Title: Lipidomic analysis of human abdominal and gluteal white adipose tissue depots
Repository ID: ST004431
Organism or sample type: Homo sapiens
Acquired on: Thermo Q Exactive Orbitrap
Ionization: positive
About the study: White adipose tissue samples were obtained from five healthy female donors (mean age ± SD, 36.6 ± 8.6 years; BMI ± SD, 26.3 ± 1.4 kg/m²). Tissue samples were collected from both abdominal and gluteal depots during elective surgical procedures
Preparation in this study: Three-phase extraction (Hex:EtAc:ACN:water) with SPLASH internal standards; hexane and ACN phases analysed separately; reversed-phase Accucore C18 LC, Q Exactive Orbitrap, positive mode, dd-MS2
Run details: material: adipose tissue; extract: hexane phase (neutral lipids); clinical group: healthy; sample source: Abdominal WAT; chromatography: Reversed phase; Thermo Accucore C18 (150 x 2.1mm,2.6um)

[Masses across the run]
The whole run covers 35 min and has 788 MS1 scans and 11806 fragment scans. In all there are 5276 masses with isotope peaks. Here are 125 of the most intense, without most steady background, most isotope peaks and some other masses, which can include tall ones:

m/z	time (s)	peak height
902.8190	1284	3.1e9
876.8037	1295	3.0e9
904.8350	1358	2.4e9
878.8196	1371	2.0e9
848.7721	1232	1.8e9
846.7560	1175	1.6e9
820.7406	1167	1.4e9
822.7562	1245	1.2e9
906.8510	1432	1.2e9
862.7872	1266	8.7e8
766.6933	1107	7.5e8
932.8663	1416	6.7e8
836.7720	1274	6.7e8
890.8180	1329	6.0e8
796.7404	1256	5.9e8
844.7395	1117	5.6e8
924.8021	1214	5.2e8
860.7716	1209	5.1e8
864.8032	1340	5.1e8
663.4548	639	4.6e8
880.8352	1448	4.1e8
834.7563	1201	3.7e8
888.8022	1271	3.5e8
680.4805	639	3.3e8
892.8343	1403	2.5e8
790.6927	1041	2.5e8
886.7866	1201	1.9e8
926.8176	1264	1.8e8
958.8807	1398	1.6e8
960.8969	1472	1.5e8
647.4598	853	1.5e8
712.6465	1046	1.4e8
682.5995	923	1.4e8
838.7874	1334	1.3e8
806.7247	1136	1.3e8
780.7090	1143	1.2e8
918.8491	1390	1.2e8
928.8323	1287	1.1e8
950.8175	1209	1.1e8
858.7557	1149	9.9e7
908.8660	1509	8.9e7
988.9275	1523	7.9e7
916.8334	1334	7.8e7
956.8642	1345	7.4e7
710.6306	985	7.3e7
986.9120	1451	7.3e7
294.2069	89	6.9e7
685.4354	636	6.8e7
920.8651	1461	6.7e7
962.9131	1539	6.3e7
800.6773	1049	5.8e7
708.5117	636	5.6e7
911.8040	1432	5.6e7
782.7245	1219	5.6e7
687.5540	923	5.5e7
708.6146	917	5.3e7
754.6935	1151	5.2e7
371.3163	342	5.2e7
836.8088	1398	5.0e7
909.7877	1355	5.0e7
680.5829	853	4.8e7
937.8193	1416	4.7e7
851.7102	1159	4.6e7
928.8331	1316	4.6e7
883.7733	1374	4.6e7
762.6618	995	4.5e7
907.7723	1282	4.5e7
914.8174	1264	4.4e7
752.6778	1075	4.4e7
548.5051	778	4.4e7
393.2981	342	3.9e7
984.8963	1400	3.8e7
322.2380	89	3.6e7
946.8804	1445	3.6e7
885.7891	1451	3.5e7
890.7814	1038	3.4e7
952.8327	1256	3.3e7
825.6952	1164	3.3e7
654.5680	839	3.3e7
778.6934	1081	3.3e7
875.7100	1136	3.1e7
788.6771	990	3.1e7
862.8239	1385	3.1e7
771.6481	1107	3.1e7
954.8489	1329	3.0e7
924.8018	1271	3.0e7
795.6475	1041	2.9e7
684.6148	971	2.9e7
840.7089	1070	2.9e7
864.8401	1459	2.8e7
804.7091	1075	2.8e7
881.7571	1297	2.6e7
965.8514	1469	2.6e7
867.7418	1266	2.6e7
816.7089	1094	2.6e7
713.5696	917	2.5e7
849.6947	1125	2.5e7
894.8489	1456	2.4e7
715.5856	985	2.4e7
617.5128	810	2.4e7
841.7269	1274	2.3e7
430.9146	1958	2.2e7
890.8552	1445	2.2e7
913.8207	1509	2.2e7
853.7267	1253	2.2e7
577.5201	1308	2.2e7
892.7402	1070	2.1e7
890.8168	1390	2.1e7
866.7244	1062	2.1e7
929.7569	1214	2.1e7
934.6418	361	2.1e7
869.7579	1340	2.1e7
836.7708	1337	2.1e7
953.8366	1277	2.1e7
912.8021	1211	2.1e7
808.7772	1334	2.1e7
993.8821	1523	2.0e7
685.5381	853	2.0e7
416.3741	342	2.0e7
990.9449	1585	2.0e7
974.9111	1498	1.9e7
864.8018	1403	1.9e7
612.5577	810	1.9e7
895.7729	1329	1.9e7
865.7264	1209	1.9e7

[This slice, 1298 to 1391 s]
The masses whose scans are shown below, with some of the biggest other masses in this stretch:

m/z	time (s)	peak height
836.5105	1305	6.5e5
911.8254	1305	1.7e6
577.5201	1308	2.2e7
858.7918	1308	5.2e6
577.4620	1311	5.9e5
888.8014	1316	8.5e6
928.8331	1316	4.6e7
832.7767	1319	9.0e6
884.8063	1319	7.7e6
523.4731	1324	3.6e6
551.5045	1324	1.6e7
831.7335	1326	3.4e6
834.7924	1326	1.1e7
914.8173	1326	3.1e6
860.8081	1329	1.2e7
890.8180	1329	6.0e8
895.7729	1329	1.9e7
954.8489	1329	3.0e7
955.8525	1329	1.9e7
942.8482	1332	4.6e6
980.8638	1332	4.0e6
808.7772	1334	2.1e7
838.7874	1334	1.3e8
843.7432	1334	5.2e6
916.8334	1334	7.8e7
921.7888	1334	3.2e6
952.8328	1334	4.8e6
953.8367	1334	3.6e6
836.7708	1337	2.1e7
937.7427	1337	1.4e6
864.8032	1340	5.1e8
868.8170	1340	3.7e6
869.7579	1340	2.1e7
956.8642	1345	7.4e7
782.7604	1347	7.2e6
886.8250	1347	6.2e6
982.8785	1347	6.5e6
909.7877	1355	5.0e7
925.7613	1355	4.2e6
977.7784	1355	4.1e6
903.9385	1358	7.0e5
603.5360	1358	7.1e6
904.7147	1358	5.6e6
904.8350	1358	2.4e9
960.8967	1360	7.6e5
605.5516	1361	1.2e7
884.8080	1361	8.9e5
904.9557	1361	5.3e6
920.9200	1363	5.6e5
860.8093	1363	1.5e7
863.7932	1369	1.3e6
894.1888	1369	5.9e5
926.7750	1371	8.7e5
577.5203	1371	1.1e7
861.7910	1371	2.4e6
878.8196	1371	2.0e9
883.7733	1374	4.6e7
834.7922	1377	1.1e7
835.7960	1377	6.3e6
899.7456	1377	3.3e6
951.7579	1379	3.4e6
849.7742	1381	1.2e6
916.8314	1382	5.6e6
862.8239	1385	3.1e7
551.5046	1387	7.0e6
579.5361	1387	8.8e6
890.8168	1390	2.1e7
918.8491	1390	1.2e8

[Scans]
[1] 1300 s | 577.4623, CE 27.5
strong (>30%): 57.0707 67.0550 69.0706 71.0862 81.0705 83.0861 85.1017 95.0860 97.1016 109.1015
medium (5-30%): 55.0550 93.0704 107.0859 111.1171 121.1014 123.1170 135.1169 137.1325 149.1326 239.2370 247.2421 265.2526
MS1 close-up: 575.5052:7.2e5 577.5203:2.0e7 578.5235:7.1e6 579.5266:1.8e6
Tentative formulas, best first: C39H61O3+, score 0.87; C32H66O6P+, score 0.12. If C39H61O3+: fragments: 149.1326 C11H17+, 137.1325 C10H17+, 111.1171 C8H15+, 109.1015 C8H13+, 107.0859 C8H11+, 97.1016 C7H13+, 95.0860 C7H11+, 93.0704 C7H9+, 85.1017 C6H13+, 83.0861 C6H11+, 81.0705 C6H9+, 71.0862 C5H11+, 69.0706 C5H9+, 67.0550 C5H7+, 57.0707 C4H9+, 55.0550 C4H7+. The spectrum may be mixed.

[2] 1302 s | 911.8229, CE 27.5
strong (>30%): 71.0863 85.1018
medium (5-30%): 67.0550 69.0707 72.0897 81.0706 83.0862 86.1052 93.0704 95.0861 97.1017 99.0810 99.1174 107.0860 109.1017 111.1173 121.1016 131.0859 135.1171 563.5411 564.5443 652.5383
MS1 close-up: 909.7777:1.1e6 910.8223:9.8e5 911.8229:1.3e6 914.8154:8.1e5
Fragments with one fitting formula: 131.0859 C10H11+, 111.1173 C8H15+, 109.1017 C8H13+, 107.0860 C8H11+, 99.1174 C7H15+, 99.0810 C6H11O+, 97.1017 C7H13+, 95.0861 C7H11+, 93.0704 C7H9+, 85.1018 C6H13+, 83.0862 C6H11+, 81.0706 C6H9+, 71.0863 C5H11+, 69.0707 C5H9+, 67.0550 C5H7+.

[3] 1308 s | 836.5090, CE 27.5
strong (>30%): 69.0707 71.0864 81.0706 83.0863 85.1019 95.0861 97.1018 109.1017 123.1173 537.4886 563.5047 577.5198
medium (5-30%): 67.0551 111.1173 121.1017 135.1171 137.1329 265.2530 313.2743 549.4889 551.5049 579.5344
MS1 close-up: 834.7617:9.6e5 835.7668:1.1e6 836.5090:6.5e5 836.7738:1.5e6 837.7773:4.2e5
Fragments with one fitting formula: 137.1329 C10H17+, 111.1173 C8H15+, 109.1017 C8H13+, 97.1018 C7H13+, 95.0861 C7H11+, 85.1019 C6H13+, 83.0863 C6H11+, 81.0706 C6H9+, 71.0864 C5H11+, 69.0707 C5H9+, 67.0551 C5H7+. The spectrum may be mixed.

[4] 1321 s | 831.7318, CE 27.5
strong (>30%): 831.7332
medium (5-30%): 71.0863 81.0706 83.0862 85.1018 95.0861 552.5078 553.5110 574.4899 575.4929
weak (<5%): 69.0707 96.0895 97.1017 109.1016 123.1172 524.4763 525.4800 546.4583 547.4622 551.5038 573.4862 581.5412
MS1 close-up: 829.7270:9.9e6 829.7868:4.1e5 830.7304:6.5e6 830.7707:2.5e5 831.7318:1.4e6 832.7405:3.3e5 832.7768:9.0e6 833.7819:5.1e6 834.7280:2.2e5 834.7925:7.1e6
Fragments with one fitting formula: 109.1016 C8H13+, 97.1017 C7H13+, 95.0861 C7H11+, 85.1018 C6H13+, 83.0862 C6H11+, 81.0706 C6H9+, 71.0863 C5H11+, 69.0707 C5H9+.

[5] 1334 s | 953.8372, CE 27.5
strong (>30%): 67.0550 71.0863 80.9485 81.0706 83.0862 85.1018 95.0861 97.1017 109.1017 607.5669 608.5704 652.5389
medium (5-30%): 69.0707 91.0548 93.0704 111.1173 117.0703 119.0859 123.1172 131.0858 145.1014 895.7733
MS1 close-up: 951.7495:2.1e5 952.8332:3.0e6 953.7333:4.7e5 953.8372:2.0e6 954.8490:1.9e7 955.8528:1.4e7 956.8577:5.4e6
Composition C61H110NO6+; not identified further. Likely class: Glycerolipids. The selected precursor is its M+1 isotope peak.

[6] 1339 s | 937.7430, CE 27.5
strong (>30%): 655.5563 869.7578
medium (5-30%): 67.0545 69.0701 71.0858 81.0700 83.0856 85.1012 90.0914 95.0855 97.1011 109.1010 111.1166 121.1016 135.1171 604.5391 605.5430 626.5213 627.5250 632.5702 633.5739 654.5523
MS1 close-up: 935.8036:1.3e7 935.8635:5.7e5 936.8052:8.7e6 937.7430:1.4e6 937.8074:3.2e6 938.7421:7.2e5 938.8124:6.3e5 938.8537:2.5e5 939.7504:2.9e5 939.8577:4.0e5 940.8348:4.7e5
Fragments with one fitting formula: 97.1011 C7H13+, 95.0855 C7H11+, 90.0914 C4H12NO+, 85.1012 C6H13+, 83.0856 C6H11+, 81.0700 C6H9+, 71.0858 C5H11+, 69.0701 C5H9+, 67.0545 C5H7+. The spectrum may be mixed.

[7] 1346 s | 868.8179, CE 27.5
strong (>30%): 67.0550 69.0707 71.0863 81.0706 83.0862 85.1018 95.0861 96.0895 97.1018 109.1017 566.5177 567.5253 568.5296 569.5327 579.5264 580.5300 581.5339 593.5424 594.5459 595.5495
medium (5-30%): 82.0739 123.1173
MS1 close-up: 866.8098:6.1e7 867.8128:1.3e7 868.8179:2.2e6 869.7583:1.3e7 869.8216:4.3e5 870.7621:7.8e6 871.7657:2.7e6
Fragments with one fitting formula: 109.1017 C8H13+, 97.1018 C7H13+, 95.0861 C7H11+, 85.1018 C6H13+, 83.0862 C6H11+, 81.0706 C6H9+, 71.0863 C5H11+, 69.0707 C5H9+, 67.0550 C5H7+.

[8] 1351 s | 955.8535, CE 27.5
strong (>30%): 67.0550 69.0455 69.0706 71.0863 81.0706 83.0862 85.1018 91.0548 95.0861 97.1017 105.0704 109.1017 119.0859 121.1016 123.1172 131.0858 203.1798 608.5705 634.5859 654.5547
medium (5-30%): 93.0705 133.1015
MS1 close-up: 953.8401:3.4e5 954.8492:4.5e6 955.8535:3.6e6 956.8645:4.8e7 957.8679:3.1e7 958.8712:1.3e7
Ion formula probably C61H112NO6+.

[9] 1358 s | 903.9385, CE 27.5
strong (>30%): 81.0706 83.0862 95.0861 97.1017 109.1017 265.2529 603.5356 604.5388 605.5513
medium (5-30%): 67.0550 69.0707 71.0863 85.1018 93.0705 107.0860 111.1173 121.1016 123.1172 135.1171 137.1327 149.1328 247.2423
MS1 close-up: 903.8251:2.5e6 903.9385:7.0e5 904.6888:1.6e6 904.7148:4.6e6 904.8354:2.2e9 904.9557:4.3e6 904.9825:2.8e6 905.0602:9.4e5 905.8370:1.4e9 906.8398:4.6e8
Fragments with one fitting formula: 149.1328 C11H17+, 137.1327 C10H17+, 111.1173 C8H15+, 109.1017 C8H13+, 107.0860 C8H11+, 97.1017 C7H13+, 95.0861 C7H11+, 93.0705 C7H9+, 85.1018 C6H13+, 83.0862 C6H11+, 81.0706 C6H9+, 71.0863 C5H11+, 69.0707 C5H9+, 67.0550 C5H7+. The spectrum may be mixed.

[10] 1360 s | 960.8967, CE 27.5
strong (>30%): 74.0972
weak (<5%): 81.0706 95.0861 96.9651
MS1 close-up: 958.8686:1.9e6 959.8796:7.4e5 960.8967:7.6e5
Composition C61H118NO6+; not identified further.
Annotated peaks:
  95.0861: C7H11+

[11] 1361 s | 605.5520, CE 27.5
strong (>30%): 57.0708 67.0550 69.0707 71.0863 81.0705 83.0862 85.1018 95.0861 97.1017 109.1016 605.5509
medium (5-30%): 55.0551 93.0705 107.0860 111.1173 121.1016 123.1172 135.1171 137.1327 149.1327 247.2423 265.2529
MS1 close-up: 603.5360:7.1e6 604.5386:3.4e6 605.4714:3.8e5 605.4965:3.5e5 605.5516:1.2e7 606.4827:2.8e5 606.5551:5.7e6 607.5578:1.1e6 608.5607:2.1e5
Composition C39H73O4+; not identified further. Likely class: Glycerolipids.
Annotated peaks:
  55.0551: C4H7+
  57.0708: C4H9+
  67.0550: C5H7+
  69.0707: C5H9+
  71.0863: C5H11+
  81.0705: C6H9+
  83.0862: C6H11+
  85.1018: C6H13+
  93.0705: C7H9+
  95.0861: C7H11+
  97.1017: C7H13+
  107.0860: C8H11+
  109.1016: C8H13+
  111.1173: C8H15+
  137.1327: C10H17+
  149.1327: C11H17+
  247.2423: C18H31+
  265.2529: C18H33O+
  605.5509: C39H73O4+ precursor

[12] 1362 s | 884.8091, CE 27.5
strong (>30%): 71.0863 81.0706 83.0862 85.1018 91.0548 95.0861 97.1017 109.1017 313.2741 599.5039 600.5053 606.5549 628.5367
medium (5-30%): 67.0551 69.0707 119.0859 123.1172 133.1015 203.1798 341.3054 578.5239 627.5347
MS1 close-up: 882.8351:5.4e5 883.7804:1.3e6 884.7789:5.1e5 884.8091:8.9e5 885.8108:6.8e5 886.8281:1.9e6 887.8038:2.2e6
Ion formula probably C57H106NO5+. Another ion of the same compound would help confirm this.
Annotated peaks:
  67.0551: C5H7+
  69.0707: C5H9+
  71.0863: C5H11+
  81.0706: C6H9+
  83.0862: C6H11+
  85.1018: C6H13+
  91.0548: C7H7+
  95.0861: C7H11+
  97.1017: C7H13+
  109.1017: C8H13+
  119.0859: C9H11+
  133.1015: C10H13+
  203.1798: C15H23+
  313.2741: C19H37O3+

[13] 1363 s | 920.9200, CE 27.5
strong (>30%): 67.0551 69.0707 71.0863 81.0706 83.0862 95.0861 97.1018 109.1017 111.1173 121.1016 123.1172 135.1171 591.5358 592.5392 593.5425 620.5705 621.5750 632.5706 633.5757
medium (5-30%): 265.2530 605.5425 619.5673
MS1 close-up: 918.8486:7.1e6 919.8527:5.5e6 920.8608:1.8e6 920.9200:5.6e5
Fragments with one fitting formula: 111.1173 C8H15+, 109.1017 C8H13+, 97.1018 C7H13+, 95.0861 C7H11+, 83.0862 C6H11+, 81.0706 C6H9+, 71.0863 C5H11+, 69.0707 C5H9+, 67.0551 C5H7+. The spectrum may be mixed.

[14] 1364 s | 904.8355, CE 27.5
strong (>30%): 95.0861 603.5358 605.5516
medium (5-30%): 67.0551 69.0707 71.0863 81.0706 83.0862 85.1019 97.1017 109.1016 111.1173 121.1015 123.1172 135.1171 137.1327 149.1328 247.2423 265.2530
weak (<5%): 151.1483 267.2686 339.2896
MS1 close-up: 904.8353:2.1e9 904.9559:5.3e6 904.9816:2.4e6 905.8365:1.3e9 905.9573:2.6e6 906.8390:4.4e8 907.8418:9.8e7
triacylglycerol; TG 54:2; C57H106O6; [M+NH4]+.
Annotated peaks:
  67.0551: C5H7+
  69.0707: C5H9+
  71.0863: C5H11+
  81.0706: C6H9+
  83.0862: C6H11+
  85.1019: C6H13+
  95.0861: C7H11+
  97.1017: C7H13+
  109.1016: C8H13+
  111.1173: C8H15+
  137.1327: C10H17+
  149.1328: C11H17+
  151.1483: C11H19+
  247.2423: C18H31+
  265.2530: C18H33O+
  267.2686: C18H35O+
  603.5358: C39H71O4+
  605.5516: C39H73O4+

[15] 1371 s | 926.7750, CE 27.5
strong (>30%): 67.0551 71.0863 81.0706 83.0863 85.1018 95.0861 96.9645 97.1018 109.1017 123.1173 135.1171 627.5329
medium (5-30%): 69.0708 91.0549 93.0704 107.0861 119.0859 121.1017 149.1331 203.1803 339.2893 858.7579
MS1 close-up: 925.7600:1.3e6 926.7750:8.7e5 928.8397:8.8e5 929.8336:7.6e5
Fragments with one fitting formula: 149.1331 C11H17+, 119.0859 C9H11+, 109.1017 C8H13+, 107.0861 C8H11+, 97.1018 C7H13+, 95.0861 C7H11+, 93.0704 C7H9+, 91.0549 C7H7+, 85.1018 C6H13+, 83.0863 C6H11+, 81.0706 C6H9+, 71.0863 C5H11+, 69.0708 C5H9+, 67.0551 C5H7+.

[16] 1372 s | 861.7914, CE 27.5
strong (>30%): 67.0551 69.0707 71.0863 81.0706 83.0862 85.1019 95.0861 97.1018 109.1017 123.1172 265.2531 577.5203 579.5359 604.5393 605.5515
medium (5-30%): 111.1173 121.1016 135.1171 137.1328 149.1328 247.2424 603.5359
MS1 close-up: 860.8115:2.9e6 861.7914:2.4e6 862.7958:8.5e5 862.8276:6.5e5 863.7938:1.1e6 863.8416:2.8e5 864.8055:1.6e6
Ion C55H105O6+, likely [M+H]+ of C55H104O6; structure open. Likely class: Glycerolipids.
Annotated peaks:
  67.0551: C5H7+
  69.0707: C5H9+
  71.0863: C5H11+
  81.0706: C6H9+
  83.0862: C6H11+
  85.1019: C6H13+
  95.0861: C7H11+
  97.1018: C7H13+
  109.1017: C8H13+
  111.1173: C8H15+
  137.1328: C10H17+
  149.1328: C11H17+
  247.2424: C18H31+
  265.2531: C18H33O+
  577.5203: C37H69O4+
  579.5359: C37H71O4+
  603.5359: C39H71O4+
  605.5515: C39H73O4+

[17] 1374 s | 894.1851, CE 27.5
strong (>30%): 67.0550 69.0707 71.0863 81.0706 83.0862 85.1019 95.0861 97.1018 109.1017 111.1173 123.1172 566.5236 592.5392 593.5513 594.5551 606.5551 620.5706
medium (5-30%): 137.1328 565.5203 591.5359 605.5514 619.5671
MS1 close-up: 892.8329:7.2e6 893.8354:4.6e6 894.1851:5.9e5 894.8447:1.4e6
Fragments with one fitting formula: 137.1328 C10H17+, 111.1173 C8H15+, 109.1017 C8H13+, 97.1018 C7H13+, 95.0861 C7H11+, 85.1019 C6H13+, 83.0862 C6H11+, 81.0706 C6H9+, 71.0863 C5H11+, 69.0707 C5H9+, 67.0550 C5H7+. The spectrum may be mixed.

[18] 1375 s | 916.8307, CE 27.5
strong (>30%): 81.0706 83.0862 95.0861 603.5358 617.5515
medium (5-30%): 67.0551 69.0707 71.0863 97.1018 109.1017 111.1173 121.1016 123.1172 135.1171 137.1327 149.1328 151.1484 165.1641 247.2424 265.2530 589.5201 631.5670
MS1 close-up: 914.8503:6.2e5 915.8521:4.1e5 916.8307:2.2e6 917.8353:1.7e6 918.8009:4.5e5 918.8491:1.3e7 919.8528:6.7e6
Ion C58H110NO6+, likely [M+NH4]+ of C58H106O6; structure open. Likely class: Glycerolipids.
Annotated peaks:
  67.0551: C5H7+
  69.0707: C5H9+
  71.0863: C5H11+
  81.0706: C6H9+
  83.0862: C6H11+
  95.0861: C7H11+
  97.1018: C7H13+
  109.1017: C8H13+
  111.1173: C8H15+
  137.1327: C10H17+
  149.1328: C11H17+
  151.1484: C11H19+
  165.1641: C12H21+
  247.2424: C18H31+
  265.2530: C18H33O+
  589.5201: C38H69O4+
  603.5358: C39H71O4+
  617.5515: C40H73O4+
  631.5670: C41H75O4+

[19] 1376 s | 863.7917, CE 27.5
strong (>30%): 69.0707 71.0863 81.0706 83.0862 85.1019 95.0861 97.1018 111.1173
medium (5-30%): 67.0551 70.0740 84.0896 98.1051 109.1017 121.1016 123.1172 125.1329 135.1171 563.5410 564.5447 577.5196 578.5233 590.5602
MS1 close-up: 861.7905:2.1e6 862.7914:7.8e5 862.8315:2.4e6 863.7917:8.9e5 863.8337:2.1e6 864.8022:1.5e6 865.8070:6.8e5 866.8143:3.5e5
Fragments with one fitting formula: 125.1329 C9H17+, 111.1173 C8H15+, 109.1017 C8H13+, 97.1018 C7H13+, 95.0861 C7H11+, 85.1019 C6H13+, 83.0862 C6H11+, 81.0706 C6H9+, 71.0863 C5H11+, 69.0707 C5H9+, 67.0551 C5H7+. The spectrum may be mixed.

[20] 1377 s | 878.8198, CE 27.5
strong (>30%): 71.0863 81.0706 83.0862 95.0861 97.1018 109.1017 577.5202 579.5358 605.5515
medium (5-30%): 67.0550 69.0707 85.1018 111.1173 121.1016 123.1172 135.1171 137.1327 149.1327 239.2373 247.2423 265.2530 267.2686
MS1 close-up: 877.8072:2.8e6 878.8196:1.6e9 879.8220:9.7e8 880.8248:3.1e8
Appears at about the same time as scan 16, and together they fit one molecule, C55H104O6, as [M+H]+ there and [M+NH4]+ here. triacylglycerol; TG 52:1; C55H104O6; [M+NH4]+.
Annotated peaks:
  67.0550: C5H7+
  69.0707: C5H9+
  71.0863: C5H11+
  81.0706: C6H9+
  83.0862: C6H11+
  85.1018: C6H13+
  95.0861: C7H11+
  97.1018: C7H13+
  109.1017: C8H13+
  111.1173: C8H15+
  137.1327: C10H17+
  149.1327: C11H17+
  239.2373: C16H31O+
  247.2423: C18H31+
  265.2530: C18H33O+
  267.2686: C18H35O+
  577.5202: C37H69O4+
  579.5358: C37H71O4+
  605.5515: C39H73O4+

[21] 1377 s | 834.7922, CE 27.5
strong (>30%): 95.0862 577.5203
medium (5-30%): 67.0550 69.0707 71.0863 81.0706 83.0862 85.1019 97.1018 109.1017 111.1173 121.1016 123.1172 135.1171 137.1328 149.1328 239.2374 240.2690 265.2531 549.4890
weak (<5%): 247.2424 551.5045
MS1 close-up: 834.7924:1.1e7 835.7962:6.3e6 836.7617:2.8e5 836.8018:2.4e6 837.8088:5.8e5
Ion C53H104NO5+, likely [M+NH4]+ of C53H100O5; structure open. Likely class: Glycerolipids.
Annotated peaks:
  67.0550: C5H7+
  69.0707: C5H9+
  71.0863: C5H11+
  81.0706: C6H9+
  83.0862: C6H11+
  85.1019: C6H13+
  95.0862: C7H11+
  97.1018: C7H13+
  109.1017: C8H13+
  111.1173: C8H15+
  137.1328: C10H17+
  149.1328: C11H17+
  239.2374: C16H31O+
  240.2690: C16H34N+
  247.2424: C18H31+
  265.2531: C18H33O+
  549.4890: C35H65O4+
  551.5045: C35H67O4+
  577.5203: C37H69O4+

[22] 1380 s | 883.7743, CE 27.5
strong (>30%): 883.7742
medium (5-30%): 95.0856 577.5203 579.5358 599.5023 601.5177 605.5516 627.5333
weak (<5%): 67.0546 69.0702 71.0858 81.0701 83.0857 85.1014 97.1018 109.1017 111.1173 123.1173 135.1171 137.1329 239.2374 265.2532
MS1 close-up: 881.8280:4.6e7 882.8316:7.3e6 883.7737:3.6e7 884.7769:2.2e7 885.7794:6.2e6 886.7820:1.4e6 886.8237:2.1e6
Appears at about the same time as scan 20, and the two masses fit one molecule, C55H104O6, as [M+NH4]+ there and [M+Na]+ here. That would make the ion C55H104NaO6+.
Annotated peaks:
  67.0546: C5H7+
  69.0702: C5H9+
  71.0858: C5H11+
  81.0701: C6H9+
  83.0857: C6H11+
  85.1014: C6H13+
  95.0856: C7H11+
  97.1018: C7H13+
  109.1017: C8H13+
  111.1173: C8H15+
  137.1329: C10H17+
  239.2374: C16H31O+
  265.2532: C18H33O+
  599.5023: C37H68NaO4+
  601.5177: C37H70NaO4+
  627.5333: C39H72NaO4+
  883.7742: C55H104NaO6+ precursor

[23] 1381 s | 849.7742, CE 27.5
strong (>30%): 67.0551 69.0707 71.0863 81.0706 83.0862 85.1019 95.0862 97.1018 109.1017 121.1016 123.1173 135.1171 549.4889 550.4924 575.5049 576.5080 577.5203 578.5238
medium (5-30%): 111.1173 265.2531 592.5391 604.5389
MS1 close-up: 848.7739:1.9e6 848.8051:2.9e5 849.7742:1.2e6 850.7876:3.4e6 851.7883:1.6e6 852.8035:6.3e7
Ion formula probably C53H102NO6+.

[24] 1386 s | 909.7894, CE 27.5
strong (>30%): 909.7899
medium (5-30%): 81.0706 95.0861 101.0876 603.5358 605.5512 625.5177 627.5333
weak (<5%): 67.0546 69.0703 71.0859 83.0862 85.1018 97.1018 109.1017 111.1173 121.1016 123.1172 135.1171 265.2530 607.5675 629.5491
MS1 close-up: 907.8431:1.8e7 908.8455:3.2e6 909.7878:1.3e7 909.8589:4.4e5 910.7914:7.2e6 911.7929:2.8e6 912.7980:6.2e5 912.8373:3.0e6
This mass peaks at the same time as that of scan 14, and the two masses fit one molecule, C57H106O6, as [M+NH4]+ there and [M+Na]+ here. So this ion is probably C57H106NaO6+.
Annotated peaks:
  67.0546: C5H7+
  69.0703: C5H9+
  71.0859: C5H11+
  81.0706: C6H9+
  83.0862: C6H11+
  85.1018: C6H13+
  95.0861: C7H11+
  97.1018: C7H13+
  109.1017: C8H13+
  111.1173: C8H15+
  265.2530: C18H33O+
  625.5177: C39H70NaO4+
  627.5333: C39H72NaO4+
  629.5491: C39H74NaO4+
  909.7899: C57H106NaO6+ precursor

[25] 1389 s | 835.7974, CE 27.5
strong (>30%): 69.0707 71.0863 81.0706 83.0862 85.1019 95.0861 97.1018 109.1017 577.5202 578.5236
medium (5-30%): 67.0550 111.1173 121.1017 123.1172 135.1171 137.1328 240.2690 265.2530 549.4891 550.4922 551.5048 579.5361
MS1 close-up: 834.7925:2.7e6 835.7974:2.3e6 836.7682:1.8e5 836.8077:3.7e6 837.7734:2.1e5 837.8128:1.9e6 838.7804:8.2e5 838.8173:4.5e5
Composition C53H104NO5+; not identified further. Likely class: Glycerolipids. The selected precursor is its M+1 isotope peak.

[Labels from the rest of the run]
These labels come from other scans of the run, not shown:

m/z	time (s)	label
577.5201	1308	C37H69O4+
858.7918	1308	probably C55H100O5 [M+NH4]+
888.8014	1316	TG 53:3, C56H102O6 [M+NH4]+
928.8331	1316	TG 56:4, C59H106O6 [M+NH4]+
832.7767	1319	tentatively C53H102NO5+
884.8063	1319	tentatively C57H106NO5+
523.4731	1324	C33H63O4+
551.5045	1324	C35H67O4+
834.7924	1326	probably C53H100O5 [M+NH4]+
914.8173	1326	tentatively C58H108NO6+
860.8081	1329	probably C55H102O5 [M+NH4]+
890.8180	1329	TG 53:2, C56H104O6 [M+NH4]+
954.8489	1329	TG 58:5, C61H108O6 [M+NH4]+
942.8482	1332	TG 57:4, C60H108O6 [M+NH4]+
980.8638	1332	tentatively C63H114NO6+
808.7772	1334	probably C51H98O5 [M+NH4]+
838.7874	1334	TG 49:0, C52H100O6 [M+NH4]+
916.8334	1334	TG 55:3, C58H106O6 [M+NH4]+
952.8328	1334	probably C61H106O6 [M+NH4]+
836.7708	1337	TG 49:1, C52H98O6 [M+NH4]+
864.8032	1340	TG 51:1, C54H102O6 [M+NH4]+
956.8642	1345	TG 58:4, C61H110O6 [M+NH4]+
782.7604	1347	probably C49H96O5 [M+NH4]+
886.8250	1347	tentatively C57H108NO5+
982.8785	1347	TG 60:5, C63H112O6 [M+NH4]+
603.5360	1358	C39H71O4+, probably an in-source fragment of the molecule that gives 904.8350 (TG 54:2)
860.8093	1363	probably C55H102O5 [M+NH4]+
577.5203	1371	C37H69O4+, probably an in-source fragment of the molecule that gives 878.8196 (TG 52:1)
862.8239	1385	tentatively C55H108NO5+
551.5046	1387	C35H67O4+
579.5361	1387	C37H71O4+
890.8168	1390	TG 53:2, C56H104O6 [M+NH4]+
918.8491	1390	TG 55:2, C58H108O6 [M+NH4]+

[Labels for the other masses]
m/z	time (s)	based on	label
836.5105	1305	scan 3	unknown
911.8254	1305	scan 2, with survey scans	probably an isotope peak of 910.8215
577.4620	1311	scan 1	unknown
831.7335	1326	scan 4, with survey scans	probably an isotope peak of 829.7268
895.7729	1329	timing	probably [M+Na]+ of the molecule that gives 890.8180 (TG 53:2)
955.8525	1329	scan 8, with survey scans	probably an isotope peak of 954.8489
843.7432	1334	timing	probably [M+Na]+ of the molecule that gives 838.7874 (TG 49:0)
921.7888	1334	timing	probably [M+Na]+ of the molecule that gives 916.8334 (TG 55:3)
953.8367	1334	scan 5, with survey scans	probably an isotope peak of 952.8328
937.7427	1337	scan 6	unknown
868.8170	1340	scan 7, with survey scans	probably an isotope peak of 864.8032
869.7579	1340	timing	probably [M+Na]+ of the molecule that gives 864.8032 (TG 51:1)
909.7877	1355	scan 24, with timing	probably [M+Na]+ of the molecule that gives 904.8350 (TG 54:2)
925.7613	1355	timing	probably [M+K]+ of the molecule that gives 904.8350 (TG 54:2)
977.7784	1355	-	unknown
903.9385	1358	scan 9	unknown
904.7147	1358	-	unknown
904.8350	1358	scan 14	TG 54:2, C57H106O6 [M+NH4]+
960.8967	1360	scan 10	C61H118NO6+
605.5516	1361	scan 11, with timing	C39H73O4+, probably an in-source fragment of the molecule that gives 904.8350 (TG 54:2)
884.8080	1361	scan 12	tentatively C57H106NO5+
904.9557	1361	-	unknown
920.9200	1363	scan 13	unknown
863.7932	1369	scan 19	unknown
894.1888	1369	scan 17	unknown
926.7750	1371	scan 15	unknown
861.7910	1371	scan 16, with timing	probably [M+H]+ of the molecule that gives 878.8196 (TG 52:1)
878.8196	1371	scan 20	TG 52:1, C55H104O6 [M+NH4]+
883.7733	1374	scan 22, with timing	probably [M+Na]+ of the molecule that gives 878.8196 (TG 52:1)
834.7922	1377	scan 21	probably C53H100O5 [M+NH4]+
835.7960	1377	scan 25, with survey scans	probably an isotope peak of 834.7922
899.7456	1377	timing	probably [M+K]+ of the molecule that gives 878.8196 (TG 52:1)
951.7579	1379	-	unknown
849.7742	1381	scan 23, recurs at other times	perhaps an isotope peak of C53H102NO6+ (perhaps background, or a peak's tail)
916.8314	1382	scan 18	probably C58H106O6 [M+NH4]+

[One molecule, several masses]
- At 1329 s, 2 masses probably come from one molecule, TG 53:2 (C56H104O6): 890.8180 [M+NH4]+ and 895.7729 [M+Na]+.
- At 1334 s, 2 masses probably come from one molecule, TG 49:0 (C52H100O6): 838.7874 [M+NH4]+ and 843.7432 [M+Na]+.
- At 1334 s, 2 masses probably come from one molecule, TG 55:3 (C58H106O6): 916.8334 [M+NH4]+ and 921.7888 [M+Na]+.
- At 1340 s, 2 masses probably come from one molecule, TG 51:1 (C54H102O6): 864.8032 [M+NH4]+ and 869.7579 [M+Na]+.
- At 1358 s, 5 masses probably come from one molecule, TG 54:2 (C57H106O6): 904.8350 [M+NH4]+, 909.7877 [M+Na]+, 925.7613 [M+K]+, 603.5360 fragment and 605.5516 fragment.
- At 1371 s, 5 masses probably come from one molecule, TG 52:1 (C55H104O6): 878.8196 [M+NH4]+, 861.7910 [M+H]+, 883.7733 [M+Na]+, 899.7456 [M+K]+ and 577.5203 fragment.